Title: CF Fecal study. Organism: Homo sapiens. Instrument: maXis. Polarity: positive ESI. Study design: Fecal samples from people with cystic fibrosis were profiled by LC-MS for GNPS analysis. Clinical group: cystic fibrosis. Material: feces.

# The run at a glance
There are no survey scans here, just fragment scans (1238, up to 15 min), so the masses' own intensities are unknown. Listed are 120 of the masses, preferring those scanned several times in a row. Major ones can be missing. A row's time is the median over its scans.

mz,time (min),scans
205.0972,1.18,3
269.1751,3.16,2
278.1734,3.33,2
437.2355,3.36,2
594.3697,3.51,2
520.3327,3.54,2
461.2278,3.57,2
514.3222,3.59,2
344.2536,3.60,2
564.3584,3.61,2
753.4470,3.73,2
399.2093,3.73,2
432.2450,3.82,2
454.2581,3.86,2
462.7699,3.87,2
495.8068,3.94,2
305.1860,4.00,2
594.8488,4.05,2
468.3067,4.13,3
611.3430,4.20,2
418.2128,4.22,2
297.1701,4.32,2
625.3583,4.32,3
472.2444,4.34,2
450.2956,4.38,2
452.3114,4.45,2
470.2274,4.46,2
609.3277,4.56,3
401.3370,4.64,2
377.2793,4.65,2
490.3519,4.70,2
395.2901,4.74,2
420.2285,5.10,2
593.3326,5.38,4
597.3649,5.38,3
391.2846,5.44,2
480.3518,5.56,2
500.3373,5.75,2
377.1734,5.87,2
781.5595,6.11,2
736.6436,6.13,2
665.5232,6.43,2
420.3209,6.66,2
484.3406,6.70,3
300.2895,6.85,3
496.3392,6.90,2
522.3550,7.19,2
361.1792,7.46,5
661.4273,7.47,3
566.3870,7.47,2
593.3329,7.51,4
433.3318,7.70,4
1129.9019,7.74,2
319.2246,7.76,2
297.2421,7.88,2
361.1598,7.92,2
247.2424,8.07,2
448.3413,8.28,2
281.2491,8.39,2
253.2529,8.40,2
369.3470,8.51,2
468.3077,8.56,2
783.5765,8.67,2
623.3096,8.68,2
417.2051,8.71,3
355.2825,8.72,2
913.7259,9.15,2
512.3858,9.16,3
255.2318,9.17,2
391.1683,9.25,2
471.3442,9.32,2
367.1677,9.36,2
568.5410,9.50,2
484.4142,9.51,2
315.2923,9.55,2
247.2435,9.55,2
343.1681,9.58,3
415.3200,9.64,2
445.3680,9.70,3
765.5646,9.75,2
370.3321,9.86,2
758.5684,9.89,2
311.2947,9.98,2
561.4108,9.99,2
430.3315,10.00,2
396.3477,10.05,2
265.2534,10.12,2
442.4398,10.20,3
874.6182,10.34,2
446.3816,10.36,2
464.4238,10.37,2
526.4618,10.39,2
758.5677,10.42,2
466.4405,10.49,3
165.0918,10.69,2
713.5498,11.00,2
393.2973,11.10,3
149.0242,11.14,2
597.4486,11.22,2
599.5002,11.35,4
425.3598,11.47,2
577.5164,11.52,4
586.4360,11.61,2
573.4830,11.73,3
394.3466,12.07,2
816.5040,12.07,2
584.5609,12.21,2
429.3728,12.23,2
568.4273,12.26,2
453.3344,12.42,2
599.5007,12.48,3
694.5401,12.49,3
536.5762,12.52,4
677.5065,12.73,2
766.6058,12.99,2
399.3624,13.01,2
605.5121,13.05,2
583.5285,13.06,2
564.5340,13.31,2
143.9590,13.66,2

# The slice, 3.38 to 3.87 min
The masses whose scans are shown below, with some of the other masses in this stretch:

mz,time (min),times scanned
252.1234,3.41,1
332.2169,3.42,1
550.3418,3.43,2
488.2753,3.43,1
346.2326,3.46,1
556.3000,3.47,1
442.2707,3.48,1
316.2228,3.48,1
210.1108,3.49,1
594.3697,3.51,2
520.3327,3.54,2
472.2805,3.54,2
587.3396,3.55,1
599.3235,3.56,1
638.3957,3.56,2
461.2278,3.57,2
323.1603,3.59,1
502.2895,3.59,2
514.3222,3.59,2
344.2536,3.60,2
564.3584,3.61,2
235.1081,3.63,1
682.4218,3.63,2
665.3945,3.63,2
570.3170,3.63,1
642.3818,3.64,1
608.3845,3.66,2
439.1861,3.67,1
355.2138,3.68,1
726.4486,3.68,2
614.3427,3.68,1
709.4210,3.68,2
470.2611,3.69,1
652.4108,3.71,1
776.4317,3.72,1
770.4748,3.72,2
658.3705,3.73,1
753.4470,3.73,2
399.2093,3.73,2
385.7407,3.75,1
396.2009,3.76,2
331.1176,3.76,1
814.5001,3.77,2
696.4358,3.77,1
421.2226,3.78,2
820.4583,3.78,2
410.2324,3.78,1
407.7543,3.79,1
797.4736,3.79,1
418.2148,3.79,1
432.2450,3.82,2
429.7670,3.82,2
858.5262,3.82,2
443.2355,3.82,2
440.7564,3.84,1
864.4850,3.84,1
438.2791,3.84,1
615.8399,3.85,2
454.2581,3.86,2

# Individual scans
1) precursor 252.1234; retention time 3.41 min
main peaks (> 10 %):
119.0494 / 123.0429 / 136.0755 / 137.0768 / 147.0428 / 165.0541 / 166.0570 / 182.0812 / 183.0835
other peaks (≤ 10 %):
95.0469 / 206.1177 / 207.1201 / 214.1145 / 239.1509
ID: Best ion formula, uncertain: C13H18NO4+. This spectrum alone may not be enough to confirm it. Estimated probability 0.63.
Peak formulas, by exact mass:
  119.0494 = C8H7O+
  136.0755 = C8H10NO+
  165.0541 = C9H9O3+ (loss of C4H9NO)
  182.0812 = C9H12NO3+ (loss of C4H6O)
  206.1177 = C12H16NO2+ (loss of CH2O2)

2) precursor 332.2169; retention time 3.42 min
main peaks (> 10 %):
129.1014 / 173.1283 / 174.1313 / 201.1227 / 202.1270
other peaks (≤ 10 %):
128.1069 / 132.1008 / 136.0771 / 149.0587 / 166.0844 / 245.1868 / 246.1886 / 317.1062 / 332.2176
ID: Likely formula C15H29N3O5 ([M+H]+, ion C15H30N3O5+). Estimated probability 0.94. Class: Carboxylic acids and derivatives.
Peak formulas, by exact mass:
  128.1069 = C7H14NO+
  129.1014 = C6H13N2O+
  132.1008 = C6H14NO2+
  149.0587 = C9H9O2+
  173.1283 = C8H17N2O2+
  201.1227 = C9H17N2O3+
  245.1868 = C12H25N2O3+ (loss of C3H5NO2)
  332.2176 = C15H30N3O5+ (precursor)
Structure candidates for C15H29N3O5 [M+H]+, most likely first:
  Ser-Leu-Leu, CC(C)CC(NC(=O)C(CC(C)C)NC(=O)C(N)CO)C(=O)O, p=0.23
  Ser-Leu-Ile, CCC(C)C(NC(=O)C(CC(C)C)NC(=O)C(N)CO)C(=O)O, p=0.09
  Ser-Ile-Leu, CCC(C)C(NC(=O)C(N)CO)C(=O)NC(CC(C)C)C(=O)O, p=0.07
  Ser-Ile-Ile, CCC(C)C(NC(=O)C(NC(=O)C(N)CO)C(C)CC)C(=O)O, p=0.05
  something else, p=0.56

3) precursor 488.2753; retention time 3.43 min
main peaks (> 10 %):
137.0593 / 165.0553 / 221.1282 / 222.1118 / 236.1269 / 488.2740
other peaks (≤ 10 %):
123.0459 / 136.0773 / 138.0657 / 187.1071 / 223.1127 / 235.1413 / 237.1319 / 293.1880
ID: Best ion formula, uncertain: C26H38N3O6+. Estimated probability 0.82.
Peak formulas, by exact mass:
  137.0593 = C8H9O2+
  138.0657 = C6H8N3O+
  165.0553 = C9H9O3+
  187.1071 = C8H15N2O3+
  221.1282 = C12H17N2O2+
  222.1118 = C12H16NO3+
  236.1269 = C13H18NO3+
  293.1880 = C19H23N3+•
  488.2740 = C26H38N3O6+ (precursor)

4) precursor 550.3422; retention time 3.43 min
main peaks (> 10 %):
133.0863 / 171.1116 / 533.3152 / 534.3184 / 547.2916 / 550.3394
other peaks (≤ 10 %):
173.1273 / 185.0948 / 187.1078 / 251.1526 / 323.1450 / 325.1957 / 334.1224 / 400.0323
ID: Likely formula C23H48O13 ([M+NH4]+, ion C23H52NO13+). Estimated probability 0.82. Class: Glycerolipids. A better scan would help confirm this.
Peak formulas, by exact mass:
  133.0863 = C6H13O3+
  533.3152 = C23H49O13+ (loss of NH3)
  550.3394 = C23H52NO13+ (precursor)
Structure candidates for C23H48O13 [M+NH4]+, most likely first:
  OCCOCCOCCOCCOCCOCC(O)COCCOCCOCCOCCOCCO (in silico), p=0.07
  OCCOCCOCCOCCOCCOCCOCC(O)COCCOCCOCCOCCO (in silico), p=0.04
  something else, p=0.89

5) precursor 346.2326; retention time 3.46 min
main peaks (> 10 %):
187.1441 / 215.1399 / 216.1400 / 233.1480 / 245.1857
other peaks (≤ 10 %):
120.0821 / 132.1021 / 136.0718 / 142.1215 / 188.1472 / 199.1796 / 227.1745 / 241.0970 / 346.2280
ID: Best ion formula, uncertain: C16H32N3O5+. Estimated probability 0.67.
Peak formulas, by exact mass:
  132.1021 = C6H14NO2+
  136.0718 = C3H10N3O3+
  187.1441 = C9H19N2O2+
  199.1796 = C11H23N2O+
  215.1399 = C10H19N2O3+
  227.1745 = C12H23N2O2+
  245.1857 = C12H25N2O3+
Structure candidates for C16H31N3O5 [M+H]+, most likely first:
  Thr-Leu-Leu, CC(C)CC(NC(=O)C(CC(C)C)NC(=O)C(N)C(C)O)C(=O)O, p=0.14
  Thr-Leu-Ile, CCC(C)C(NC(=O)C(CC(C)C)NC(=O)C(N)C(C)O)C(=O)O, p=0.12
  Thr-Ile-Leu, CCC(C)C(NC(=O)C(N)C(C)O)C(=O)NC(CC(C)C)C(=O)O, p=0.11
  Thr-Ile-Ile, CCC(C)C(NC(=O)C(NC(=O)C(N)C(C)O)C(C)CC)C(=O)O, p=0.09
  something else, p=0.54

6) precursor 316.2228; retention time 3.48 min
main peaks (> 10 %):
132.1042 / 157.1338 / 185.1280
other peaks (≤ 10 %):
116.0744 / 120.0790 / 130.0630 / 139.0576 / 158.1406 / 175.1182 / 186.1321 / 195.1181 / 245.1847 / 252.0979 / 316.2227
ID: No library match. Formula candidates: C15H30N3O4+, score 0.21. Low-mass fragments fit 157.1338 C8H17N2O+.

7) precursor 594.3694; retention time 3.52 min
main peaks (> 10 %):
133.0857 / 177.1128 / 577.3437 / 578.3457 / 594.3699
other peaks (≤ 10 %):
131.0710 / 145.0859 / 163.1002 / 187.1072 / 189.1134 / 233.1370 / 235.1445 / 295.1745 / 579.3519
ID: Likely formula C25H52O14 ([M+NH4]+, ion C25H56NO14+). Estimated probability 0.89. Class: Glycerolipids.
Peak formulas, by exact mass:
  131.0710 = C6H11O3+
  133.0857 = C6H13O3+
  145.0859 = C7H13O3+
  177.1128 = C8H17O4+
  233.1370 = C11H21O5+
  295.1745 = C13H27O7+
  577.3437 = C25H53O14+ (loss of NH3)
  594.3699 = C25H56NO14+ (precursor)
Structure candidates for C25H52O14 [M+NH4]+, most likely first:
  OCCOCCOCCOCCOCCOCCOCC(O)COCCOCCOCCOCCOCCO (in silico), p=0.06
  OCCOCCOCCOCCOCCOCCOCCOCC(O)COCCOCCOCCOCCO (in silico), p=0.04
  something else, p=0.90

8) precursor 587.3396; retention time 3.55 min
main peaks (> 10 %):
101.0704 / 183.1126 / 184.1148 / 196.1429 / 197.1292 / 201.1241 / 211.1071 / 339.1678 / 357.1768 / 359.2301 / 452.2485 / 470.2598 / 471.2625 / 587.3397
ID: Likely formula C26H46N6O9 ([M+H]+, ion C26H47N6O9+). Estimated probability 0.93. Class: Carboxylic acids and derivatives.
Peak formulas, by exact mass:
  101.0704 = C4H9N2O+
  183.1126 = C9H15N2O2+
  196.1429 = C8H16N6+•
  197.1292 = C10H17N2O2+
  201.1241 = C9H17N2O3+
  211.1071 = C10H15N2O3+
  357.1768 = C15H25N4O6+
  452.2485 = C21H34N5O6+
  470.2598 = C21H36N5O7+
  587.3397 = C26H47N6O9+ (precursor)

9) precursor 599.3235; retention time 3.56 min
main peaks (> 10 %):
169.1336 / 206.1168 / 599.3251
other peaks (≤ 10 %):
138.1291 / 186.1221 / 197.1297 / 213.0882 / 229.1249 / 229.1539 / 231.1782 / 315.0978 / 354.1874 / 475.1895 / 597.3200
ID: Elutes with scan 7, and together they fit one molecule, C25H52O14, as [M+NH4]+ there and [M+Na]+ here. The ion is then C25H52NaO14+.

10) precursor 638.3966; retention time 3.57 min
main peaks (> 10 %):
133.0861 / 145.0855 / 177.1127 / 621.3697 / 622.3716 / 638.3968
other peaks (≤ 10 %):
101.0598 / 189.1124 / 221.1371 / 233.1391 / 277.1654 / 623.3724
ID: Likely formula C27H56O15 ([M+NH4]+, ion C27H60NO15+). Estimated probability 0.75. Class: Glycerolipids.
Peak formulas, by exact mass:
  101.0598 = C5H9O2+
  133.0861 = C6H13O3+
  145.0855 = C7H13O3+
  177.1127 = C8H17O4+
  189.1124 = C9H17O4+
  221.1371 = C10H21O5+
  233.1391 = C11H21O5+
  277.1654 = C13H25O6+
  621.3697 = C27H57O15+ (loss of NH3)
  638.3968 = C27H60NO15+ (precursor)

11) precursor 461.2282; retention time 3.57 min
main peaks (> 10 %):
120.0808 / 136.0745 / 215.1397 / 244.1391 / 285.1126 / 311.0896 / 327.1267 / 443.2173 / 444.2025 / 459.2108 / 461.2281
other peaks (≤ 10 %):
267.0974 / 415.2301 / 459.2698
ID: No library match. No confident formula. Precursor loses NH3 to 444.2025, H2O to 443.2173. Low-mass fragments fit 120.0808 C8H10N+. Commonly read as 120.0808 (phenylalanine immonium), though other structures fit.

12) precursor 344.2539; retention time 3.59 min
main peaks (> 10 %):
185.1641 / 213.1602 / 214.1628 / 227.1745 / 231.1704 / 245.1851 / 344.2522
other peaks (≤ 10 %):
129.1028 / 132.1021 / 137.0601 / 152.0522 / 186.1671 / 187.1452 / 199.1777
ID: [M+H]+ of C17H33N3O4; a weak lead is Ile-Val-Leu, CCC(C)C(N)C(=O)NC(C(=O)NC(CC(C)C)C(=O)O)C(C)C or something close to it. Estimated probability 0.50. Class: Polypeptides.
Peak formulas, by exact mass:
  129.1028 = C6H13N2O+
  132.1021 = C6H14NO2+
  137.0601 = C8H9O2+
  185.1641 = C10H21N2O+
  213.1602 = C11H21N2O2+
  227.1745 = C12H23N2O2+
  231.1704 = C11H23N2O3+
  245.1851 = C12H25N2O3+ (loss of C5H9NO)
  344.2522 = C17H34N3O4+ (precursor)

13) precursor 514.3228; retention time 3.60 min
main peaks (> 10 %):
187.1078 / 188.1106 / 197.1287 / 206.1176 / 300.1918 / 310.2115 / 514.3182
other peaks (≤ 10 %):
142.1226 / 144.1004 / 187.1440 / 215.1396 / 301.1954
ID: Likely formula C24H43N5O7 ([M+H]+, ion C24H44N5O7+). Estimated probability 0.76.
Peak formulas, by exact mass:
  142.1226 = C8H16NO+
  187.1078 = C8H15N2O3+
  187.1440 = C9H19N2O2+
  197.1287 = C10H17N2O2+
  206.1176 = C12H16NO2+
  215.1396 = C10H19N2O3+
  300.1918 = C14H26N3O4+
  310.2115 = C16H28N3O3+
  514.3182 = C24H44N5O7+ (precursor)

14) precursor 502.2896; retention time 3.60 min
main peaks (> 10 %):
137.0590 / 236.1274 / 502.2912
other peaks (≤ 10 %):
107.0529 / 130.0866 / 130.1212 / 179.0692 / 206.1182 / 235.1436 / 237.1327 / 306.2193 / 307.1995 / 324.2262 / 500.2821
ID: Likely formula C27H39N3O6 ([M+H]+, ion C27H40N3O6+). A better scan would help confirm this. Estimated probability 0.71.
Peak formulas, by exact mass:
  130.0866 = C6H12NO2+
  137.0590 = C8H9O2+
  206.1182 = C12H16NO2+
  235.1436 = C13H19N2O2+
  236.1274 = C13H18NO3+
  306.2193 = C19H30O3+•
  324.2262 = C17H30N3O3+
  502.2912 = C27H40N3O6+ (precursor)
Structure candidates for C27H39N3O6 [M+H]+, most likely first:
  COc1cc(CCC(=O)NCCCCNCCCNC(=O)CCc2ccc(O)c(OC)c2)ccc1O (in silico), p=0.14
  COc1ccc(CCC(=O)NCCCCNCCCNC(=O)CCc2ccc(OC)c(O)c2)cc1O (in silico), p=0.03
  something else, p=0.83

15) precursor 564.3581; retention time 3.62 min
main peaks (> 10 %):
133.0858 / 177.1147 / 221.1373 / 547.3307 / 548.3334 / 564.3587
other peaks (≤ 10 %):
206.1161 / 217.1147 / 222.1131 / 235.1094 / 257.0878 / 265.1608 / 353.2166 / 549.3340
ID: [M+NH4]+ of C24H50O13, probably dodecaethylene glycol, OCCOCCOCCOCCOCCOCCOCCOCCOCCOCCOCCOCCO. Estimated probability 0.77. Class: Organooxygen compounds.
Peak formulas, by exact mass:
  133.0858 = C6H13O3+ (piece *CCOCCOCCO)
  177.1147 = C11H15NO+•
  221.1373 = C10H21O5+ (piece *CCOCCOCCOCCOCCO)
  222.1131 = C12H16NO3+
  257.0878 = C8H17O9+
  547.3307 = C24H51O13+ (loss of NH3)
  564.3587 = C24H54NO13+ (precursor)
Structure candidates for C24H50O13 [M+NH4]+, most likely first:
  dodecaethylene glycol, OCCOCCOCCOCCOCCOCCOCCOCCOCCOCCOCCOCCO, p=0.77
  something else, p=0.23

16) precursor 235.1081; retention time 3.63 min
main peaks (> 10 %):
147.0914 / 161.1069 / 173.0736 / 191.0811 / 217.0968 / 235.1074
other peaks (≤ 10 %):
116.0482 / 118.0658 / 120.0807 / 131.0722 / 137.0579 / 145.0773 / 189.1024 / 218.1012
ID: Ion formula C12H15N2O3+; adduct and structure open. Estimated probability 1.00.
Peak formulas, by exact mass:
  118.0658 = C8H8N+
  120.0807 = C8H10N+
  131.0722 = C9H9N+•
  147.0914 = C9H11N2+ (loss of C3H4O3)
  161.1069 = C10H13N2+ (loss of C2H2O3)
  189.1024 = C11H13N2O+ (loss of CH2O2)
  191.0811 = C10H11N2O2+ (loss of C2H4O)
  217.0968 = C12H13N2O2+ (loss of H2O)
  235.1074 = C12H15N2O3+ (precursor)

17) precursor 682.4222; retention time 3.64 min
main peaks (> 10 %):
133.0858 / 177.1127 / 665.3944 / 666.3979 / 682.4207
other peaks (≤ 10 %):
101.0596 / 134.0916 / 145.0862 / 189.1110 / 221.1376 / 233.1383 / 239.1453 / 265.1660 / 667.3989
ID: Likely formula C29H60O16 ([M+NH4]+, ion C29H64NO16+). Estimated probability 0.73.
Peak formulas, by exact mass:
  101.0596 = C5H9O2+
  133.0858 = C6H13O3+
  145.0862 = C7H13O3+
  177.1127 = C8H17O4+
  189.1110 = C9H17O4+
  221.1376 = C10H21O5+
  233.1383 = C11H21O5+
  665.3944 = C29H61O16+ (loss of NH3)
  682.4207 = C29H64NO16+ (precursor)
Structure candidates for C29H60O16 [M+NH4]+, most likely first:
  OCCOCCOCCOCCOCCOCCOCCOCC(O)COCCOCCOCCOCCOCCOCCO (in silico), p=0.11
  something else, p=0.89

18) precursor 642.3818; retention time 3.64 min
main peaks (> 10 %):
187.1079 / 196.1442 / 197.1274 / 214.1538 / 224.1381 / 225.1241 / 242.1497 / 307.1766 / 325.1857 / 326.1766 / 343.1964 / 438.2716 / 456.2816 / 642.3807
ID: Likely formula C29H51N7O9 ([M+H]+, ion C29H52N7O9+). Estimated probability 0.92.
Peak formulas, by exact mass:
  187.1079 = C8H15N2O3+
  196.1442 = C10H18N3O+
  197.1274 = C10H17N2O2+
  225.1241 = C11H17N2O3+
  242.1497 = C11H20N3O3+
  456.2816 = C21H38N5O6+
  642.3807 = C29H52N7O9+ (precursor)

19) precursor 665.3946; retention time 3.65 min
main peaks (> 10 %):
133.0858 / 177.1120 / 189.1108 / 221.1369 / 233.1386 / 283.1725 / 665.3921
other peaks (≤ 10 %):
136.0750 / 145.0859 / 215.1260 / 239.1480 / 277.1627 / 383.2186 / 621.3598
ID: Elutes with scan 17, and the two masses fit one molecule, C29H60O16, as [M+NH4]+ there and [M+H]+ here. So this ion is probably C29H61O16+.

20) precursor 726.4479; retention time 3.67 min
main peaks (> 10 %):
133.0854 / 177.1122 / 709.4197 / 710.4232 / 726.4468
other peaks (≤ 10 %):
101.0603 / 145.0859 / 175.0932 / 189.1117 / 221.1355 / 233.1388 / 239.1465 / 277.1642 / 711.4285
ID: Likely formula C31H64O17 ([M+NH4]+, ion C31H68NO17+). Estimated probability 0.78.
Peak formulas, by exact mass:
  101.0603 = C5H9O2+
  133.0854 = C6H13O3+
  145.0859 = C7H13O3+
  177.1122 = C8H17O4+
  189.1117 = C9H17O4+
  233.1388 = C11H21O5+
  277.1642 = C13H25O6+
  709.4197 = C31H65O17+ (loss of NH3)
  726.4468 = C31H68NO17+ (precursor)
Structure candidates for C31H64O17 [M+NH4]+, most likely first:
  OCCOCCOCCOCCOCCOCCOCCOCC(O)COCCOCCOCCOCCOCCOCCOCCO (in silico), p=0.10
  something else, p=0.90

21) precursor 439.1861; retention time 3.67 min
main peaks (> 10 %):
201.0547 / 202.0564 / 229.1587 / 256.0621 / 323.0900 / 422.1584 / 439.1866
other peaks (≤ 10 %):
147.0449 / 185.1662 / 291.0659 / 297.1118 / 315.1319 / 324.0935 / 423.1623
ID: Ion formula C24H27N2O6+; adduct and structure open. Estimated probability 0.94.
Peak formulas, by exact mass:
  147.0449 = C9H7O2+
  201.0547 = C12H9O3+
  229.1587 = C16H21O+
  291.0659 = C18H11O4+
  297.1118 = C18H17O4+
  315.1319 = C17H19N2O4+
  323.0900 = C19H15O5+
  422.1584 = C24H24NO6+ (loss of NH3)

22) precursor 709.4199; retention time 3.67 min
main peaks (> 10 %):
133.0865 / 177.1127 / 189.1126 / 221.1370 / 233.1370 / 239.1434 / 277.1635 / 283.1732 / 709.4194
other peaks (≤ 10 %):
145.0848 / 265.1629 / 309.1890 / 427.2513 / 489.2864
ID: Elutes with scan 20, and together they fit one molecule, C31H64O17, as [M+NH4]+ there and [M+H]+ here. So this ion is probably C31H65O17+.
Peak formulas, by exact mass:
  133.0865 = C6H13O3+
  177.1127 = C8H17O4+
  189.1126 = C9H17O4+
  221.1370 = C10H21O5+
  233.1370 = C11H21O5+
  239.1434 = C17H19O+
  265.1629 = C12H25O6+
  277.1635 = C13H25O6+
  309.1890 = C14H29O7+
  427.2513 = C19H39O10+
  709.4194 = C31H65O17+ (precursor)

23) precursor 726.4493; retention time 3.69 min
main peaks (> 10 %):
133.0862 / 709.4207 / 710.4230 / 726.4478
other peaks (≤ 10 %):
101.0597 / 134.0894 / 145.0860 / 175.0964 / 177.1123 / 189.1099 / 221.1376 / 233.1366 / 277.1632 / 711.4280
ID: Likely formula C31H64O17 ([M+NH4]+, ion C31H68NO17+). Estimated probability 0.79.
Peak formulas, by exact mass:
  101.0597 = C5H9O2+
  133.0862 = C6H13O3+
  145.0860 = C7H13O3+
  175.0964 = C8H15O4+
  177.1123 = C8H17O4+
  221.1376 = C10H21O5+
  277.1632 = C13H25O6+
  709.4207 = C31H65O17+ (loss of NH3)
  726.4478 = C31H68NO17+ (precursor)
Structure candidates for C31H64O17 [M+NH4]+, most likely first:
  OCCOCCOCCOCCOCCOCCOCCOCC(O)COCCOCCOCCOCCOCCOCCOCCO (in silico), p=0.10
  something else, p=0.90

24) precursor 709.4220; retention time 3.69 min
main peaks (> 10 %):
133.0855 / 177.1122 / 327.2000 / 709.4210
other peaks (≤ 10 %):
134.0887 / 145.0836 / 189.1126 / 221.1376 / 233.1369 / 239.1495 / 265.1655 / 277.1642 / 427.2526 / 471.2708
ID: Comes out with scan 20, and the two masses fit one molecule, C31H64O17, as [M+NH4]+ there and [M+H]+ here. So this ion is probably C31H65O17+.
Peak formulas, by exact mass:
  133.0855 = C6H13O3+
  177.1122 = C8H17O4+
  189.1126 = C9H17O4+
  221.1376 = C10H21O5+
  233.1369 = C11H21O5+
  239.1495 = C10H23O6+
  265.1655 = C12H25O6+
  277.1642 = C13H25O6+
  327.2000 = C14H31O8+
  427.2526 = C19H39O10+
  709.4210 = C31H65O17+ (precursor)

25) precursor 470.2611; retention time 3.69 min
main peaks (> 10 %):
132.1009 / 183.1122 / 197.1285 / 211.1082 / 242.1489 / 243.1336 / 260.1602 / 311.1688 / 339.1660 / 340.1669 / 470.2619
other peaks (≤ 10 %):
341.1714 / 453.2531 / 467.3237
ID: Likely formula C21H35N5O7 ([M+H]+, ion C21H36N5O7+). Estimated probability 0.95. Class: Polypeptides.
Peak formulas, by exact mass:
  183.1122 = C9H15N2O2+
  197.1285 = C10H17N2O2+
  211.1082 = C10H15N2O3+
  242.1489 = C11H20N3O3+
  243.1336 = C11H19N2O4+
  260.1602 = C11H22N3O4+
  339.1660 = C15H23N4O5+
Structure candidates for C21H35N5O7 [M+H]+, most likely first:
  CC(C)CC(NC(=O)C(CCC(N)=O)NC(=O)C(NC(=O)C1CCC(=O)N1)C(C)C)C(=O)O (in silico), p=0.12
  CCC(C)C(NC(=O)C(CCC(N)=O)NC(=O)C(NC(=O)C1CCC(=O)N1)C(C)C)C(=O)O (in silico), p=0.07
  something else, p=0.81

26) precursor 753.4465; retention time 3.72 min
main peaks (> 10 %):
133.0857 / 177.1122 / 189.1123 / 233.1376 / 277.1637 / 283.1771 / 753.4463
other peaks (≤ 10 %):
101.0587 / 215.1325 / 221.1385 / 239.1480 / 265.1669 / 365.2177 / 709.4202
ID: Best ion formula, uncertain: C33H69O18+. Estimated probability 0.56.
Peak formulas, by exact mass:
  101.0587 = C5H9O2+
  133.0857 = C6H13O3+
  177.1122 = C8H17O4+
  189.1123 = C9H17O4+
  221.1385 = C10H21O5+
  233.1376 = C11H21O5+
  239.1480 = C10H23O6+
  277.1637 = C13H25O6+
  365.2177 = C17H33O8+
  709.4202 = C31H65O17+ (loss of C2H4O)
  753.4463 = C33H69O18+ (precursor)

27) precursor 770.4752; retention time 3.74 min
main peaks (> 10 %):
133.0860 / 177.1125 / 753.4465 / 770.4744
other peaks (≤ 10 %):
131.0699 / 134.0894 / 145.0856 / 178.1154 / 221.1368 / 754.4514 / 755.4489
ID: Best ion formula, uncertain: C33H72NO18+. Estimated probability 0.58.
Peak formulas, by exact mass:
  131.0699 = C6H11O3+
  133.0860 = C6H13O3+
  145.0856 = C7H13O3+
  177.1125 = C8H17O4+
  753.4465 = C33H69O18+ (loss of NH3)
  770.4744 = C33H72NO18+ (precursor)

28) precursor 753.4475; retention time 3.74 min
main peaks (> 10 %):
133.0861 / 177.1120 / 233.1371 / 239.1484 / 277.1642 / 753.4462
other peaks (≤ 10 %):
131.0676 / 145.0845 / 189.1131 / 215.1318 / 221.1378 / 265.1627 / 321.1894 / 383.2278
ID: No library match. No confident formula. Low-mass fragments fit 133.0861 C6H13O3+. Commonly read as 133.0861 (polyethylene glycol unit), though other structures fit.

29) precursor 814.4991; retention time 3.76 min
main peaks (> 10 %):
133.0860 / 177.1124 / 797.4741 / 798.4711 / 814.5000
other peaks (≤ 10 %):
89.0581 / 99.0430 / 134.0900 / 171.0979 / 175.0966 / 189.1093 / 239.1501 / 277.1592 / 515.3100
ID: Best ion formula, uncertain: C35H76NO19+. Estimated probability 0.65.
Peak formulas, by exact mass:
  99.0430 = C5H7O2+
  133.0860 = C6H13O3+
  175.0966 = C8H15O4+
  177.1124 = C8H17O4+
  239.1501 = C10H23O6+
  277.1592 = C20H21O+
  797.4741 = C35H73O19+ (loss of NH3)
  798.4711 = C34H72NO19+ (loss of CH4)
  814.5000 = C35H76NO19+ (precursor)

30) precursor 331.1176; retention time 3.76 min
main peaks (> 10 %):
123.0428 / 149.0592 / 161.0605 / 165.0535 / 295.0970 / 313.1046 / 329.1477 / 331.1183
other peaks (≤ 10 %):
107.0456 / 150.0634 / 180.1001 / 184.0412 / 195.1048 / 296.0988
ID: Best ion formula, uncertain: C18H19O6+. This spectrum alone may not be enough to confirm it. Estimated probability 0.57.
Peak formulas, by exact mass:
  149.0592 = C9H9O2+
  161.0605 = C10H9O2+
  295.0970 = C18H15O4+ (loss of 2 H2O)
  331.1183 = C18H19O6+ (precursor)
Structure candidates for C18H18O6 [M+H]+, most likely first:
  O=C(OCCOCCOC(=O)c1ccc(O)cc1)c1ccccc1 (in silico), p=0.09
  O=C(OCCOCCOC(=O)c1ccccc1O)c1ccccc1 (in silico), p=0.03
  something else, p=0.88

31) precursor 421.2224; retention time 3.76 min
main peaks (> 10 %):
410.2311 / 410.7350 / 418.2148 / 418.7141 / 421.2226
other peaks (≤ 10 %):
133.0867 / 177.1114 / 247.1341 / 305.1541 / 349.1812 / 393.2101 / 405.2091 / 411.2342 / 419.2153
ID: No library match. No confident formula. Low-mass fragments fit 133.0867 C6H13O3+. Commonly read as 133.0867 (polyethylene glycol unit), though other structures fit.

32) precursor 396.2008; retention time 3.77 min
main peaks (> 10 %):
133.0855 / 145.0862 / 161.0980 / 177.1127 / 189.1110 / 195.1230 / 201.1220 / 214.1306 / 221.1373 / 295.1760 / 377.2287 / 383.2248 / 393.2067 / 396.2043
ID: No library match. No confident formula. Low-mass fragments fit 145.0862 C7H13O3+.

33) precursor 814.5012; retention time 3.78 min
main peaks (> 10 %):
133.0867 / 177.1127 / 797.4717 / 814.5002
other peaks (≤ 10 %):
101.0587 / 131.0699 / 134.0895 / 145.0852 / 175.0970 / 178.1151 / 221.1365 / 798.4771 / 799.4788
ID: Best ion formula, uncertain: C35H76NO19+. Estimated probability 0.65.
Peak formulas, by exact mass:
  101.0587 = C5H9O2+
  131.0699 = C6H11O3+
  133.0867 = C6H13O3+
  145.0852 = C7H13O3+
  175.0970 = C8H15O4+
  177.1127 = C8H17O4+
  797.4717 = C35H73O19+ (loss of NH3)
  814.5002 = C35H76NO19+ (precursor)

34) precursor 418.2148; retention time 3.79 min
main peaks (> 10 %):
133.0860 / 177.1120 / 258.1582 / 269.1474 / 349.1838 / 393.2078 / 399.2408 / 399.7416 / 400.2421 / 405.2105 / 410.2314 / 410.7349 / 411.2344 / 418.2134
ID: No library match. No confident formula. Low-mass fragments fit 133.0860 C6H13O3+. Commonly read as 133.0860 (polyethylene glycol unit), though other structures fit.

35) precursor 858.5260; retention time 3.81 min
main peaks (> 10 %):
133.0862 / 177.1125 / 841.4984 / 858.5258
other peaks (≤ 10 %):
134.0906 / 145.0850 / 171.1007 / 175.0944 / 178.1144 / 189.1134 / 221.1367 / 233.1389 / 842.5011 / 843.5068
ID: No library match. No confident formula. Precursor loses NH3 to 841.4984. Low-mass fragments fit 133.0862 C6H13O3+. Commonly read as 133.0862 (polyethylene glycol unit), though other structures fit.

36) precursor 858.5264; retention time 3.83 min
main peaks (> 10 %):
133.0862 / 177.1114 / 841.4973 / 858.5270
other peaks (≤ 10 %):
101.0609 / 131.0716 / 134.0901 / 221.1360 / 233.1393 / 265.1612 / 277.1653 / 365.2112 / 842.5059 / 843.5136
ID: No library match. No confident formula. Precursor loses NH3 to 841.4973. Low-mass fragments fit 133.0862 C6H13O3+. Commonly read as 133.0862 (polyethylene glycol unit), though other structures fit.

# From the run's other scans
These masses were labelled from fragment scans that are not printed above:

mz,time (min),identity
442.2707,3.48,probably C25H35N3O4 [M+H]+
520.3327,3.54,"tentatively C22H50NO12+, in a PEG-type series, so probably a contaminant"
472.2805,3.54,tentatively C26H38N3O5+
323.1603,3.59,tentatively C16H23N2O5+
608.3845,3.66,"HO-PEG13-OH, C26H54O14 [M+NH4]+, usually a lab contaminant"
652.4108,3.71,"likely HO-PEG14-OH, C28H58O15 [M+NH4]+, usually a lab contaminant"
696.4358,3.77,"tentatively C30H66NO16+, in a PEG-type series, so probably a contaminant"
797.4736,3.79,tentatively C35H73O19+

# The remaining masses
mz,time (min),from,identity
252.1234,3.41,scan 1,tentatively C13H18NO4+
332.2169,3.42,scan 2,probably C15H29N3O5 [M+H]+
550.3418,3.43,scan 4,"probably C23H48O13 [M+NH4]+, in a PEG-type series, so probably a contaminant"
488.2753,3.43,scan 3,tentatively C26H38N3O6+
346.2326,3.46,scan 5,tentatively C16H32N3O5+
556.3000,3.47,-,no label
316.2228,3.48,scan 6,no label
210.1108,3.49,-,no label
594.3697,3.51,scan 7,"probably C25H52O14 [M+NH4]+, in a PEG-type series, so probably a contaminant"
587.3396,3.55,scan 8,probably C26H46N6O9 [M+H]+
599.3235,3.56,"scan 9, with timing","probably [M+Na]+ of the molecule that gives 594.3697 (C25H52O14), in a PEG-type series, so probably a contaminant"
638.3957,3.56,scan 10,"probably C27H56O15 [M+NH4]+, in a PEG-type series, so probably a contaminant"
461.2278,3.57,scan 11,no label
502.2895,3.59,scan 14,probably C27H39N3O6 [M+H]+
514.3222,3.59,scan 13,probably C24H43N5O7 [M+H]+
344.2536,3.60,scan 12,"tentatively Ile-Val-Leu or an isomer, C17H33N3O4 [M+H]+"
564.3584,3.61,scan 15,"likely dodecaethylene glycol, C24H50O13 [M+NH4]+, usually a lab contaminant"
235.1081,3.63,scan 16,C12H15N2O3+
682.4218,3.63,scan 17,"probably C29H60O16 [M+NH4]+, in a PEG-type series, so probably a contaminant"
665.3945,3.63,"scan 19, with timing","probably [M+H]+ of the molecule that gives 682.4218 (C29H60O16), in a PEG-type series, so probably a contaminant"
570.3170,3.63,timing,probably [M+H-NH3]+ of the molecule that gives 587.3396 (C26H46N6O9)
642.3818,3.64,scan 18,probably C29H51N7O9 [M+H]+
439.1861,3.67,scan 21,C24H27N2O6+
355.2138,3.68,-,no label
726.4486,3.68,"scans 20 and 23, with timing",probably [M+NH4]+ of the molecule that gives 709.4210 (C31H64O17)
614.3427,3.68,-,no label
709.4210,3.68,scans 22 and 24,probably C31H64O17 [M+H]+
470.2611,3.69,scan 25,probably C21H35N5O7 [M+H]+
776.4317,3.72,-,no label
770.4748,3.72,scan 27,"tentatively C33H72NO18+, in a PEG-type series, so probably a contaminant"
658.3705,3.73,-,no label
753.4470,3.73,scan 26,tentatively C33H69O18+
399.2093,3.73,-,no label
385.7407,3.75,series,"probably an ethoxylated polymer, in a series with steps of C2H4O"
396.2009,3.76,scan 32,no label
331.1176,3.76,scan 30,tentatively C18H19O6+
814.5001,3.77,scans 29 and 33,"tentatively C35H76NO19+, in a PEG-type series, so probably a contaminant"
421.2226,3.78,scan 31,no label
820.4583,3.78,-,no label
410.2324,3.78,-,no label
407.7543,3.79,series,"probably an ethoxylated polymer, in a series with steps of C2H4O"
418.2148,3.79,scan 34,no label
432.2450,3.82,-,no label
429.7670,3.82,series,"probably an ethoxylated polymer, in a series with steps of C2H4O"
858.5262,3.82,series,"probably an ethoxylated polymer, in a series with steps of C2H4O"
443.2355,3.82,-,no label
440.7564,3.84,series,"probably an ethoxylated polymer, in a series with steps of C2H4O"
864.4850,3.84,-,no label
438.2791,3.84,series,"probably an ethoxylated polymer, in a series with steps of C2H4O"
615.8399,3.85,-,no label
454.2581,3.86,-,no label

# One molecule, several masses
- At 3.51 min, 2 masses probably come from one molecule, C25H52O14, in a PEG-type series, so probably a contaminant: 594.3697 [M+NH4]+ and 599.3235 [M+Na]+.
- At 3.55 min, 2 masses probably come from one molecule, C26H46N6O9: 587.3396 [M+H]+ and 570.3170 [M+H-NH3]+.
- At 3.63 min, 2 masses probably come from one molecule, C29H60O16, in a PEG-type series, so probably a contaminant: 682.4218 [M+NH4]+ and 665.3945 [M+H]+.
- At 3.68 min, 2 masses probably come from one molecule, C31H64O17: 709.4210 [M+H]+ and 726.4486 [M+NH4]+.